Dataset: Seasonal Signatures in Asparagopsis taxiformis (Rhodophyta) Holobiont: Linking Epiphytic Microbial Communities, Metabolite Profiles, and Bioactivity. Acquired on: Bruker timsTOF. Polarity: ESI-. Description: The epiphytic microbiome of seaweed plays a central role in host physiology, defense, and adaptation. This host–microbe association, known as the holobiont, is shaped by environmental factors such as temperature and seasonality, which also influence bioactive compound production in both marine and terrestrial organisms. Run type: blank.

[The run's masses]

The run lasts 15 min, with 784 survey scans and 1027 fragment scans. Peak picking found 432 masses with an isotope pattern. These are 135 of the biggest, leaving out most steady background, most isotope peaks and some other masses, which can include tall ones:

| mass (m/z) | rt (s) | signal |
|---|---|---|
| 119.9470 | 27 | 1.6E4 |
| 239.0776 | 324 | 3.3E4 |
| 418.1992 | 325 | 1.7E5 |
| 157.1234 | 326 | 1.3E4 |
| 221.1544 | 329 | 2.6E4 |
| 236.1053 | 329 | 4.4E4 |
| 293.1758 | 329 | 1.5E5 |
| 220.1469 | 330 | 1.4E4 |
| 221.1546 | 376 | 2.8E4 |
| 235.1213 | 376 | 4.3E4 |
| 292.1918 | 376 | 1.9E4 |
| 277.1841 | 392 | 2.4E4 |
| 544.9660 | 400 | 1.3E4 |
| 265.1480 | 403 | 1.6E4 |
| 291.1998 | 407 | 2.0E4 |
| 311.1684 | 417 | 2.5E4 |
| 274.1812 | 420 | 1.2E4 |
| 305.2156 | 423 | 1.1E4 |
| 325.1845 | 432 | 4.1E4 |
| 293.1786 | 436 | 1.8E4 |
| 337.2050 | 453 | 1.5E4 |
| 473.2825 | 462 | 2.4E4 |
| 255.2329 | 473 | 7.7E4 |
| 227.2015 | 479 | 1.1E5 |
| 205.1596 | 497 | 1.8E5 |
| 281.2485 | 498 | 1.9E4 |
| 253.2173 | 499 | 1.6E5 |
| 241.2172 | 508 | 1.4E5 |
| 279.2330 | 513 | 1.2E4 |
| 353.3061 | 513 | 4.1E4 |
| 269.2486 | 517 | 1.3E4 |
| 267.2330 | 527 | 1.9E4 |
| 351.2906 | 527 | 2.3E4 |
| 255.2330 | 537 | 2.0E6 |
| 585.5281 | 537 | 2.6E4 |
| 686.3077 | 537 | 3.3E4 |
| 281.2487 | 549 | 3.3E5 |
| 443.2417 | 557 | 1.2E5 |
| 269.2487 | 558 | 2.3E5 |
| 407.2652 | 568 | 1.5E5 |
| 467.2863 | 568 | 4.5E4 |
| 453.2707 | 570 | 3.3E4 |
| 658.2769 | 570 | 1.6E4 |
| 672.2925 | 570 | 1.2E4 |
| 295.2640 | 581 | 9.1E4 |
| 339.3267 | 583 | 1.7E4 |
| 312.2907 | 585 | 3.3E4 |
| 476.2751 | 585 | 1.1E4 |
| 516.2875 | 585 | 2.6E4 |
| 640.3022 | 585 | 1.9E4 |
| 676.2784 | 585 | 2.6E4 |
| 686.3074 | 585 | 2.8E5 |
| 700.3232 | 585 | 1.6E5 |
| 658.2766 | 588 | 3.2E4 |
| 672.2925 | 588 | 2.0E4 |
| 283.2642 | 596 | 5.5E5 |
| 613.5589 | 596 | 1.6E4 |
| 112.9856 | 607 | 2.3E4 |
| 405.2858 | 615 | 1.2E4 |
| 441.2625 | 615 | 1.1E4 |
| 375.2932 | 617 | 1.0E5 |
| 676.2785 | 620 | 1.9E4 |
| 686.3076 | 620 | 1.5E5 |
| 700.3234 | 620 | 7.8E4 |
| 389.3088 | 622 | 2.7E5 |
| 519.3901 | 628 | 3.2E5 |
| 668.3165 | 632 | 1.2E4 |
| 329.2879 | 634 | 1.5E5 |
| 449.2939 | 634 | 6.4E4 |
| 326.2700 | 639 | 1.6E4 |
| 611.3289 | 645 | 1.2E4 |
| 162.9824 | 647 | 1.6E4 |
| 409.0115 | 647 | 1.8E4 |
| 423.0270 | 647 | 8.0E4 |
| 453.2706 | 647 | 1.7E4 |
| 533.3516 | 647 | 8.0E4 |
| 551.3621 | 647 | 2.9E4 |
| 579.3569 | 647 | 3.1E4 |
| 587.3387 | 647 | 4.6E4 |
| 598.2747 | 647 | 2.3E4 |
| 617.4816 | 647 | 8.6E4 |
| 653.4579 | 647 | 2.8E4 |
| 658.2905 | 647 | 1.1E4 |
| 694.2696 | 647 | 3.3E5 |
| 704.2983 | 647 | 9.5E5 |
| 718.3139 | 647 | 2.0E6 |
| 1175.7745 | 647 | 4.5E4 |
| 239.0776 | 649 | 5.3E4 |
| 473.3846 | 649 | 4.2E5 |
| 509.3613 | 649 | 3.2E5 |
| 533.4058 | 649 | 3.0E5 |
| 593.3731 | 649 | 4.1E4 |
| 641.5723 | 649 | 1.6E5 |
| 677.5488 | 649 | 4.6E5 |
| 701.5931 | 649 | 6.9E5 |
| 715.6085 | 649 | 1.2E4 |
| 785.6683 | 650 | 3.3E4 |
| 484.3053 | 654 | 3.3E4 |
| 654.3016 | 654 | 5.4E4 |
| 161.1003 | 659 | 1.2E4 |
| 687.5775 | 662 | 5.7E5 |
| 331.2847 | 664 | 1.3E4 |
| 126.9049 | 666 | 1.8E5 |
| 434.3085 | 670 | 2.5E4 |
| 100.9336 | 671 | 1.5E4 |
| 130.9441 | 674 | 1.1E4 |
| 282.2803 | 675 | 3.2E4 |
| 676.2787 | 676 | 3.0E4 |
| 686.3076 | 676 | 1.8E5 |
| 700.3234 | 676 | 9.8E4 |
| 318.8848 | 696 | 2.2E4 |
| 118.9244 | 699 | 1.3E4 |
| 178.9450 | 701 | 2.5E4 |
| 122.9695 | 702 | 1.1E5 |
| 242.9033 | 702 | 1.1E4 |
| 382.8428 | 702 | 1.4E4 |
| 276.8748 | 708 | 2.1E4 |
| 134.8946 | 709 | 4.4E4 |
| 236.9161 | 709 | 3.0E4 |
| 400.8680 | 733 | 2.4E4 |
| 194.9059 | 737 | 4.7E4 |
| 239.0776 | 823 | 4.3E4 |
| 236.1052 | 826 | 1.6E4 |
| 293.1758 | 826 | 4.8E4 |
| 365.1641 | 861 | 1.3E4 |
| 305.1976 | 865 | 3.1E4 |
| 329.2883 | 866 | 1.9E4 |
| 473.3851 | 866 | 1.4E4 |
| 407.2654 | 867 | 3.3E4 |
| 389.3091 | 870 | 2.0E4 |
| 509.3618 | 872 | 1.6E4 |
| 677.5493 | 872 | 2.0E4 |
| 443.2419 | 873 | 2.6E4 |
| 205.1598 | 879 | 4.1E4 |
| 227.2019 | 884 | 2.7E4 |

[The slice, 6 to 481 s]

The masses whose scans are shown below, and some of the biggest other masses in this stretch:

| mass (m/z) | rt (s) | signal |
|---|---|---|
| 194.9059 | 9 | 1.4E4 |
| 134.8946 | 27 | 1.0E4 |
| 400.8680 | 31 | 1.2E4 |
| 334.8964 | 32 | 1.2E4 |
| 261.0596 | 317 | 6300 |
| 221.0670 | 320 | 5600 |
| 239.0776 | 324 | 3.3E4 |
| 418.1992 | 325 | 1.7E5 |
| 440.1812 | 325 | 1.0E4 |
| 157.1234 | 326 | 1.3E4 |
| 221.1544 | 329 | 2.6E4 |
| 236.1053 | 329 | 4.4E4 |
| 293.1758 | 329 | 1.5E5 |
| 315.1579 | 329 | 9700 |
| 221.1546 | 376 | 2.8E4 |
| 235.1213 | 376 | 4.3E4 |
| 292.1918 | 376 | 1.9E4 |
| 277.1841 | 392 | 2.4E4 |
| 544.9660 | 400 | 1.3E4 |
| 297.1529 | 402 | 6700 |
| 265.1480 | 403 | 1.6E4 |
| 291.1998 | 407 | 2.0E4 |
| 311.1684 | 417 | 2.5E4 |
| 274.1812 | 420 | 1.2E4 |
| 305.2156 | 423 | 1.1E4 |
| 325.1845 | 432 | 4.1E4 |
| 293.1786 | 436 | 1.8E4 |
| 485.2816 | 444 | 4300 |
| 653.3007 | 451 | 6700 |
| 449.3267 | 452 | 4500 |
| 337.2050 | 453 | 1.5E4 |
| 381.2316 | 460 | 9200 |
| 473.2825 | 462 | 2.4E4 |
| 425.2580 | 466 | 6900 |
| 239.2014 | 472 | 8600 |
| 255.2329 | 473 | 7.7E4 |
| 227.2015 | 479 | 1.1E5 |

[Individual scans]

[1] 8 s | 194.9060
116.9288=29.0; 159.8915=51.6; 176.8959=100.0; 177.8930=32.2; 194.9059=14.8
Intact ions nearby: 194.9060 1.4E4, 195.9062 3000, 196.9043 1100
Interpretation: Likely inorganic or metal-containing ion.

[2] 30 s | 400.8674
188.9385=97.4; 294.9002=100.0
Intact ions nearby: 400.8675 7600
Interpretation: Likely inorganic or metal-containing ion. This scan alone may not settle the call.

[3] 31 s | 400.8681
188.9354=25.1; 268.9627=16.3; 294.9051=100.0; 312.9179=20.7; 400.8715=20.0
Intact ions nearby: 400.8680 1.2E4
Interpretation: Likely inorganic or metal-containing ion.

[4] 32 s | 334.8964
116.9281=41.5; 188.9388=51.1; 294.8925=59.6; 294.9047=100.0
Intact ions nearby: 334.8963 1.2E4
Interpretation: Likely inorganic or metal-containing ion. This scan alone may not settle the call.

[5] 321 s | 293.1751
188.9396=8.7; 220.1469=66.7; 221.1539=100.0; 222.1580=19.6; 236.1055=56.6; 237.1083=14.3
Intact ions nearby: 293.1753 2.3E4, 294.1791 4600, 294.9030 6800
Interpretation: Tentatively CC(C)(C)C1=CC(O)(CCC(=O)O)C=C(C(C)(C)C)C1=O or a related isomer (C17H26O4, [M-H]-).
Possible structures for C17H26O4 [M-H]- (probability): CC(C)(C)C1=CC(O)(CCC(=O)O)C=C(C(C)(C)C)C1=O 43%; 2-(3,5-ditert-butyl-4-hydroxyphenoxy)propanoic acid, CC(Oc1cc(C(C)(C)C)c(O)c(C(C)(C)C)c1)C(=O)O 10%; something else 47%

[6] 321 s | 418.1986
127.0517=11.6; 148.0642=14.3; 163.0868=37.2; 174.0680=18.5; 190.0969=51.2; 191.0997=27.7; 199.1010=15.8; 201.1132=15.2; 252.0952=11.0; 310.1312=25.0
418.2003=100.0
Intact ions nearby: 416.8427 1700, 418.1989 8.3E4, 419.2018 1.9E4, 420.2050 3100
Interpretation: Ion C22H24N7O2-, likely [M-H]- of C22H25N7O2; structure open.

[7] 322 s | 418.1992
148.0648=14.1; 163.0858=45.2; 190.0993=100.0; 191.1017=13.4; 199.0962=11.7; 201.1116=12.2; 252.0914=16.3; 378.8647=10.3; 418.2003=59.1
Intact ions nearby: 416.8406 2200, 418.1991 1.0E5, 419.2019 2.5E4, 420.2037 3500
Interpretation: Ion C22H24N7O2-, likely [M-H]- of C22H25N7O2; structure open.

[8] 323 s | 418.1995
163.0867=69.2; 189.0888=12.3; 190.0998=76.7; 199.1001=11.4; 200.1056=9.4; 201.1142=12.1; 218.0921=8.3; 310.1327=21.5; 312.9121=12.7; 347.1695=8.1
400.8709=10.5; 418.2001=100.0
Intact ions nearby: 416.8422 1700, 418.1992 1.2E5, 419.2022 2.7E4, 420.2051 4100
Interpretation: Ion C22H24N7O2-, likely [M-H]- of C22H25N7O2; structure open.

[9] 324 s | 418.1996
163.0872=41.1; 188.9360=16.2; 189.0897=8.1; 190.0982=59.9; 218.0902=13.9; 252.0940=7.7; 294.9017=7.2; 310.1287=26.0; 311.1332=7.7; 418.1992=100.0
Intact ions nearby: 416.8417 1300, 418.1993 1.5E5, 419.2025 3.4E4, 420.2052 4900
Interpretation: Ion C22H24N7O2-, likely [M-H]- of C22H25N7O2; structure open.

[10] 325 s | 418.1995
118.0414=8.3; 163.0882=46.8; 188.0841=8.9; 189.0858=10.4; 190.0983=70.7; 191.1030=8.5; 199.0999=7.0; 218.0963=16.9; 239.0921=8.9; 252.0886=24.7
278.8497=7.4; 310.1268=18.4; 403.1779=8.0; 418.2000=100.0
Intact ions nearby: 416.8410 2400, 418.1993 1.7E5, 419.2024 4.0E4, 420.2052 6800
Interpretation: Ion C22H24N7O2-, likely [M-H]- of C22H25N7O2; structure open.

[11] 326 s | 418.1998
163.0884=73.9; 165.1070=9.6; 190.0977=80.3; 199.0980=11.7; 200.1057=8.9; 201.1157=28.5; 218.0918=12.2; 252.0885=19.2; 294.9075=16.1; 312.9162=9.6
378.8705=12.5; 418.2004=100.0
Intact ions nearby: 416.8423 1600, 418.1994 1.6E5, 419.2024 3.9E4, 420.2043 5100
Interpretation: Ion C22H24N7O2-, likely [M-H]- of C22H25N7O2; structure open.

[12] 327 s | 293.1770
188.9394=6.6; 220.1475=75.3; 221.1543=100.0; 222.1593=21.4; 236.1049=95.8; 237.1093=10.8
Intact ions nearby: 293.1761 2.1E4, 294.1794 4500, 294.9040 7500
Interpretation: Tentatively CC(C)(C)C1=CC(O)(CCC(=O)O)C=C(C(C)(C)C)C1=O or a related isomer (C17H26O4, [M-H]-).
Possible structures for C17H26O4 [M-H]- (probability): CC(C)(C)C1=CC(O)(CCC(=O)O)C=C(C(C)(C)C)C1=O 44%; 2-(3,5-ditert-butyl-4-hydroxyphenoxy)propanoic acid, CC(Oc1cc(C(C)(C)C)c(O)c(C(C)(C)C)c1)C(=O)O 10%; something else 46%

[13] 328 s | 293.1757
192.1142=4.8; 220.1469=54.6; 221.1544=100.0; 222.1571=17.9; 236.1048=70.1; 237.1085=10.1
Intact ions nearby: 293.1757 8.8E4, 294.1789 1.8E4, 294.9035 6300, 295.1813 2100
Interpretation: Tentatively CC(C)(C)C1=CC(O)(CCC(=O)O)C=C(C(C)(C)C)C1=O or a related isomer (C17H26O4, [M-H]-).
Possible structures for C17H26O4 [M-H]- (probability): CC(C)(C)C1=CC(O)(CCC(=O)O)C=C(C(C)(C)C)C1=O 44%; 2-(3,5-ditert-butyl-4-hydroxyphenoxy)propanoic acid, CC(Oc1cc(C(C)(C)C)c(O)c(C(C)(C)C)c1)C(=O)O 10%; something else 46%

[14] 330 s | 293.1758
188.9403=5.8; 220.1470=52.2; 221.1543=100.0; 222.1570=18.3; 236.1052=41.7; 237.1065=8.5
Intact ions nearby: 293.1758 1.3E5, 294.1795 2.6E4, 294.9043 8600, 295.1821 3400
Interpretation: Tentatively CC(C)(C)C1=CC(O)(CCC(=O)O)C=C(C(C)(C)C)C1=O or a related isomer (C17H26O4, [M-H]-).
Possible structures for C17H26O4 [M-H]- (probability): CC(C)(C)C1=CC(O)(CCC(=O)O)C=C(C(C)(C)C)C1=O 44%; 2-(3,5-ditert-butyl-4-hydroxyphenoxy)propanoic acid, CC(Oc1cc(C(C)(C)C)c(O)c(C(C)(C)C)c1)C(=O)O 10%; something else 46%

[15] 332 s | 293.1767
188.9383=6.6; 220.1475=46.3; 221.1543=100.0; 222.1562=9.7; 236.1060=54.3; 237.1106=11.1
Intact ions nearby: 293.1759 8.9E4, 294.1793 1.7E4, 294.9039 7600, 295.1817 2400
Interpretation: Tentatively CC(C)(C)C1=CC(O)(CCC(=O)O)C=C(C(C)(C)C)C1=O or a related isomer (C17H26O4, [M-H]-).
Possible structures for C17H26O4 [M-H]- (probability): CC(C)(C)C1=CC(O)(CCC(=O)O)C=C(C(C)(C)C)C1=O 44%; 2-(3,5-ditert-butyl-4-hydroxyphenoxy)propanoic acid, CC(Oc1cc(C(C)(C)C)c(O)c(C(C)(C)C)c1)C(=O)O 10%; something else 46%

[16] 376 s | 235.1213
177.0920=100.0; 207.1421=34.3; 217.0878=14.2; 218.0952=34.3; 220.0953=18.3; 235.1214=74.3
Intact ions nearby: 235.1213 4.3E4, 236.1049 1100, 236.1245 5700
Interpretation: Losses from the precursor: NH3 to 218.0952. Best ion formula, uncertain: C11H15N4O2-. This scan alone may not settle the call.

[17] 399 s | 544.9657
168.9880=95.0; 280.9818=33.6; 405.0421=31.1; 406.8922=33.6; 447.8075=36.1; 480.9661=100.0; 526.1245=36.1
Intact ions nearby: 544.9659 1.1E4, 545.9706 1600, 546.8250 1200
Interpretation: Likely inorganic or metal-containing ion. This scan alone may not settle the call.

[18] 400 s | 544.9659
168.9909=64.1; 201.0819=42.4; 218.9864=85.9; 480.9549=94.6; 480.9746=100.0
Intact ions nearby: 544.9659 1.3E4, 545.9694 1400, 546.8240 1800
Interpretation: Likely inorganic or metal-containing ion. This scan alone may not settle the call.

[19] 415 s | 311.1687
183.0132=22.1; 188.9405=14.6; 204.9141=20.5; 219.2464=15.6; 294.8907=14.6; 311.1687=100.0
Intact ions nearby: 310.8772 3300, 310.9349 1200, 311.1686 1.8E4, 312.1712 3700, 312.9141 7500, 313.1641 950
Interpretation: The ion is C17H27O3S-. This scan alone may not settle the call.

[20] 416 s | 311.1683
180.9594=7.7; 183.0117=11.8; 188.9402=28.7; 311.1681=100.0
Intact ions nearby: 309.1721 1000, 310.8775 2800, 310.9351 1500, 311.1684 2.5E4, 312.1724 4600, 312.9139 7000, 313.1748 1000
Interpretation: The ion is C17H27O3S-. This scan alone may not settle the call.

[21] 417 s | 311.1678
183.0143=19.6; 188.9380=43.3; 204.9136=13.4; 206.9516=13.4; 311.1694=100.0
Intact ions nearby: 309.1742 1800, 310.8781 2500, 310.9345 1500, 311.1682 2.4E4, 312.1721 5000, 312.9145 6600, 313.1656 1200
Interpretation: Ion C17H27O3S-, likely [M-H]- of C17H28O3S; structure open.

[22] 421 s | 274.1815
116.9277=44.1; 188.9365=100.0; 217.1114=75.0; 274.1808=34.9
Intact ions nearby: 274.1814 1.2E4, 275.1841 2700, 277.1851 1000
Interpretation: Best ion formula, uncertain: C17H24NO2-. Much of the strong signal is not assigned to this ion.

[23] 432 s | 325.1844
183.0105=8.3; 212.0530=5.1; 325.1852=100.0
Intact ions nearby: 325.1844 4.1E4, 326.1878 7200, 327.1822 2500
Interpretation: The ion is C18H29O3S-. This scan alone may not settle the call.

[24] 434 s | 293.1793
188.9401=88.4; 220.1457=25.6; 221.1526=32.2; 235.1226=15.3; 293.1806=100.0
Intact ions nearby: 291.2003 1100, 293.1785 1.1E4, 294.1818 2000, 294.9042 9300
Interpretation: The ion is C14H29O4S-. This scan alone may not settle the call.

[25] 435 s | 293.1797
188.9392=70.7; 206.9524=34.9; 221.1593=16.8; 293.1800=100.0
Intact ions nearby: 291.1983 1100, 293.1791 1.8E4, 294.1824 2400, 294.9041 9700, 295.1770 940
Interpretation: The ion is C14H29O4S-. This scan alone may not settle the call.

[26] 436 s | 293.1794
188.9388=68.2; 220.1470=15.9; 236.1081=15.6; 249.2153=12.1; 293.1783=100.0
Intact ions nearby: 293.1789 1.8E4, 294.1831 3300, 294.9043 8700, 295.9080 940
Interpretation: The ion is C14H29O4S-. This scan alone may not settle the call.

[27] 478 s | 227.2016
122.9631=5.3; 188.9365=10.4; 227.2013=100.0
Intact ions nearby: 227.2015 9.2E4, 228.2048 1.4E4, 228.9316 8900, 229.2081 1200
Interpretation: Best ion formula, uncertain: C14H27O2-.

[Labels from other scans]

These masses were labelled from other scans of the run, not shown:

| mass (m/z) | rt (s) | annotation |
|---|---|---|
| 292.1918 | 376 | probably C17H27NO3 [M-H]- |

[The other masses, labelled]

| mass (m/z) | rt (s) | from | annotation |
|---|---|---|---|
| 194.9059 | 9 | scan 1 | probably an inorganic or metal-containing ion |
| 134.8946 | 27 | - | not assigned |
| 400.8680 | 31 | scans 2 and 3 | probably an inorganic or metal-containing ion |
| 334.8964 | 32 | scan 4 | probably an inorganic or metal-containing ion |
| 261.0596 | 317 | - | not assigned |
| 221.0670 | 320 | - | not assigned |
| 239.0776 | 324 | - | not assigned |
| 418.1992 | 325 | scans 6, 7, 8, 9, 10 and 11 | probably C22H25N7O2 [M-H]- |
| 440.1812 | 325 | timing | probably [M+Na-2H]- of the molecule that gives 418.1992 (C22H25N7O2) |
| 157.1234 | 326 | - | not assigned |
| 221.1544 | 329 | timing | probably an in-source fragment of the molecule that gives 293.1758 (tentatively CC(C)(C)C1=CC(O)(CCC(=O)O)C=C(C(C)(C)C)C1=O or an isomer), usually a lab contaminant |
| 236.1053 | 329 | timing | probably an in-source fragment of the molecule that gives 293.1758 (tentatively CC(C)(C)C1=CC(O)(CCC(=O)O)C=C(C(C)(C)C)C1=O or an isomer), usually a lab contaminant |
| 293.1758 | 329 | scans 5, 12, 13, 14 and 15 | tentatively CC(C)(C)C1=CC(O)(CCC(=O)O)C=C(C(C)(C)C)C1=O or an isomer, C17H26O4 [M-H]-, usually a lab contaminant |
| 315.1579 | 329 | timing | probably [M+Na-2H]- of the molecule that gives 293.1758 (tentatively CC(C)(C)C1=CC(O)(CCC(=O)O)C=C(C(C)(C)C)C1=O or an isomer), usually a lab contaminant |
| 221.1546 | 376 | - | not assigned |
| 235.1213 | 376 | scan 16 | tentatively C11H15N4O2- |
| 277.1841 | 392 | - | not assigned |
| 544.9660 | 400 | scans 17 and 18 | probably an inorganic or metal-containing ion |
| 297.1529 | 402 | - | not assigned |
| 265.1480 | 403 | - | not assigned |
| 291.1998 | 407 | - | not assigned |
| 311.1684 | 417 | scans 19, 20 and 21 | probably C17H28O3S [M-H]- |
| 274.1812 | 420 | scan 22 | tentatively C17H24NO2- (the spectrum may be mixed) |
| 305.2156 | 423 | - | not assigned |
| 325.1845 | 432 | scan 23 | probably C18H29O3S- |
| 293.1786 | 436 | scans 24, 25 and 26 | probably C14H29O4S- |
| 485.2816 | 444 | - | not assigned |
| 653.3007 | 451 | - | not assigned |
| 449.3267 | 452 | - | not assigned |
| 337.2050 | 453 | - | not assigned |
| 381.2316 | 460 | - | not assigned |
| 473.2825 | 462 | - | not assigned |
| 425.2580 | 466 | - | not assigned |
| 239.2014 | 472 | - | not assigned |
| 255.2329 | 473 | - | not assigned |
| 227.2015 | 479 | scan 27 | tentatively C14H27O2- |

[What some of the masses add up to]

- At 325 s, 2 masses probably come from one molecule, C22H25N7O2: 418.1992 [M-H]- and 440.1812 [M+Na-2H]-.
- At 329 s, 4 masses probably come from one molecule, tentatively CC(C)(C)C1=CC(O)(CCC(=O)O)C=C(C(C)(C)C)C1=O or an isomer (C17H26O4), usually a lab contaminant: 293.1758 [M-H]-, 315.1579 [M+Na-2H]-, 221.1544 fragment and 236.1053 fragment.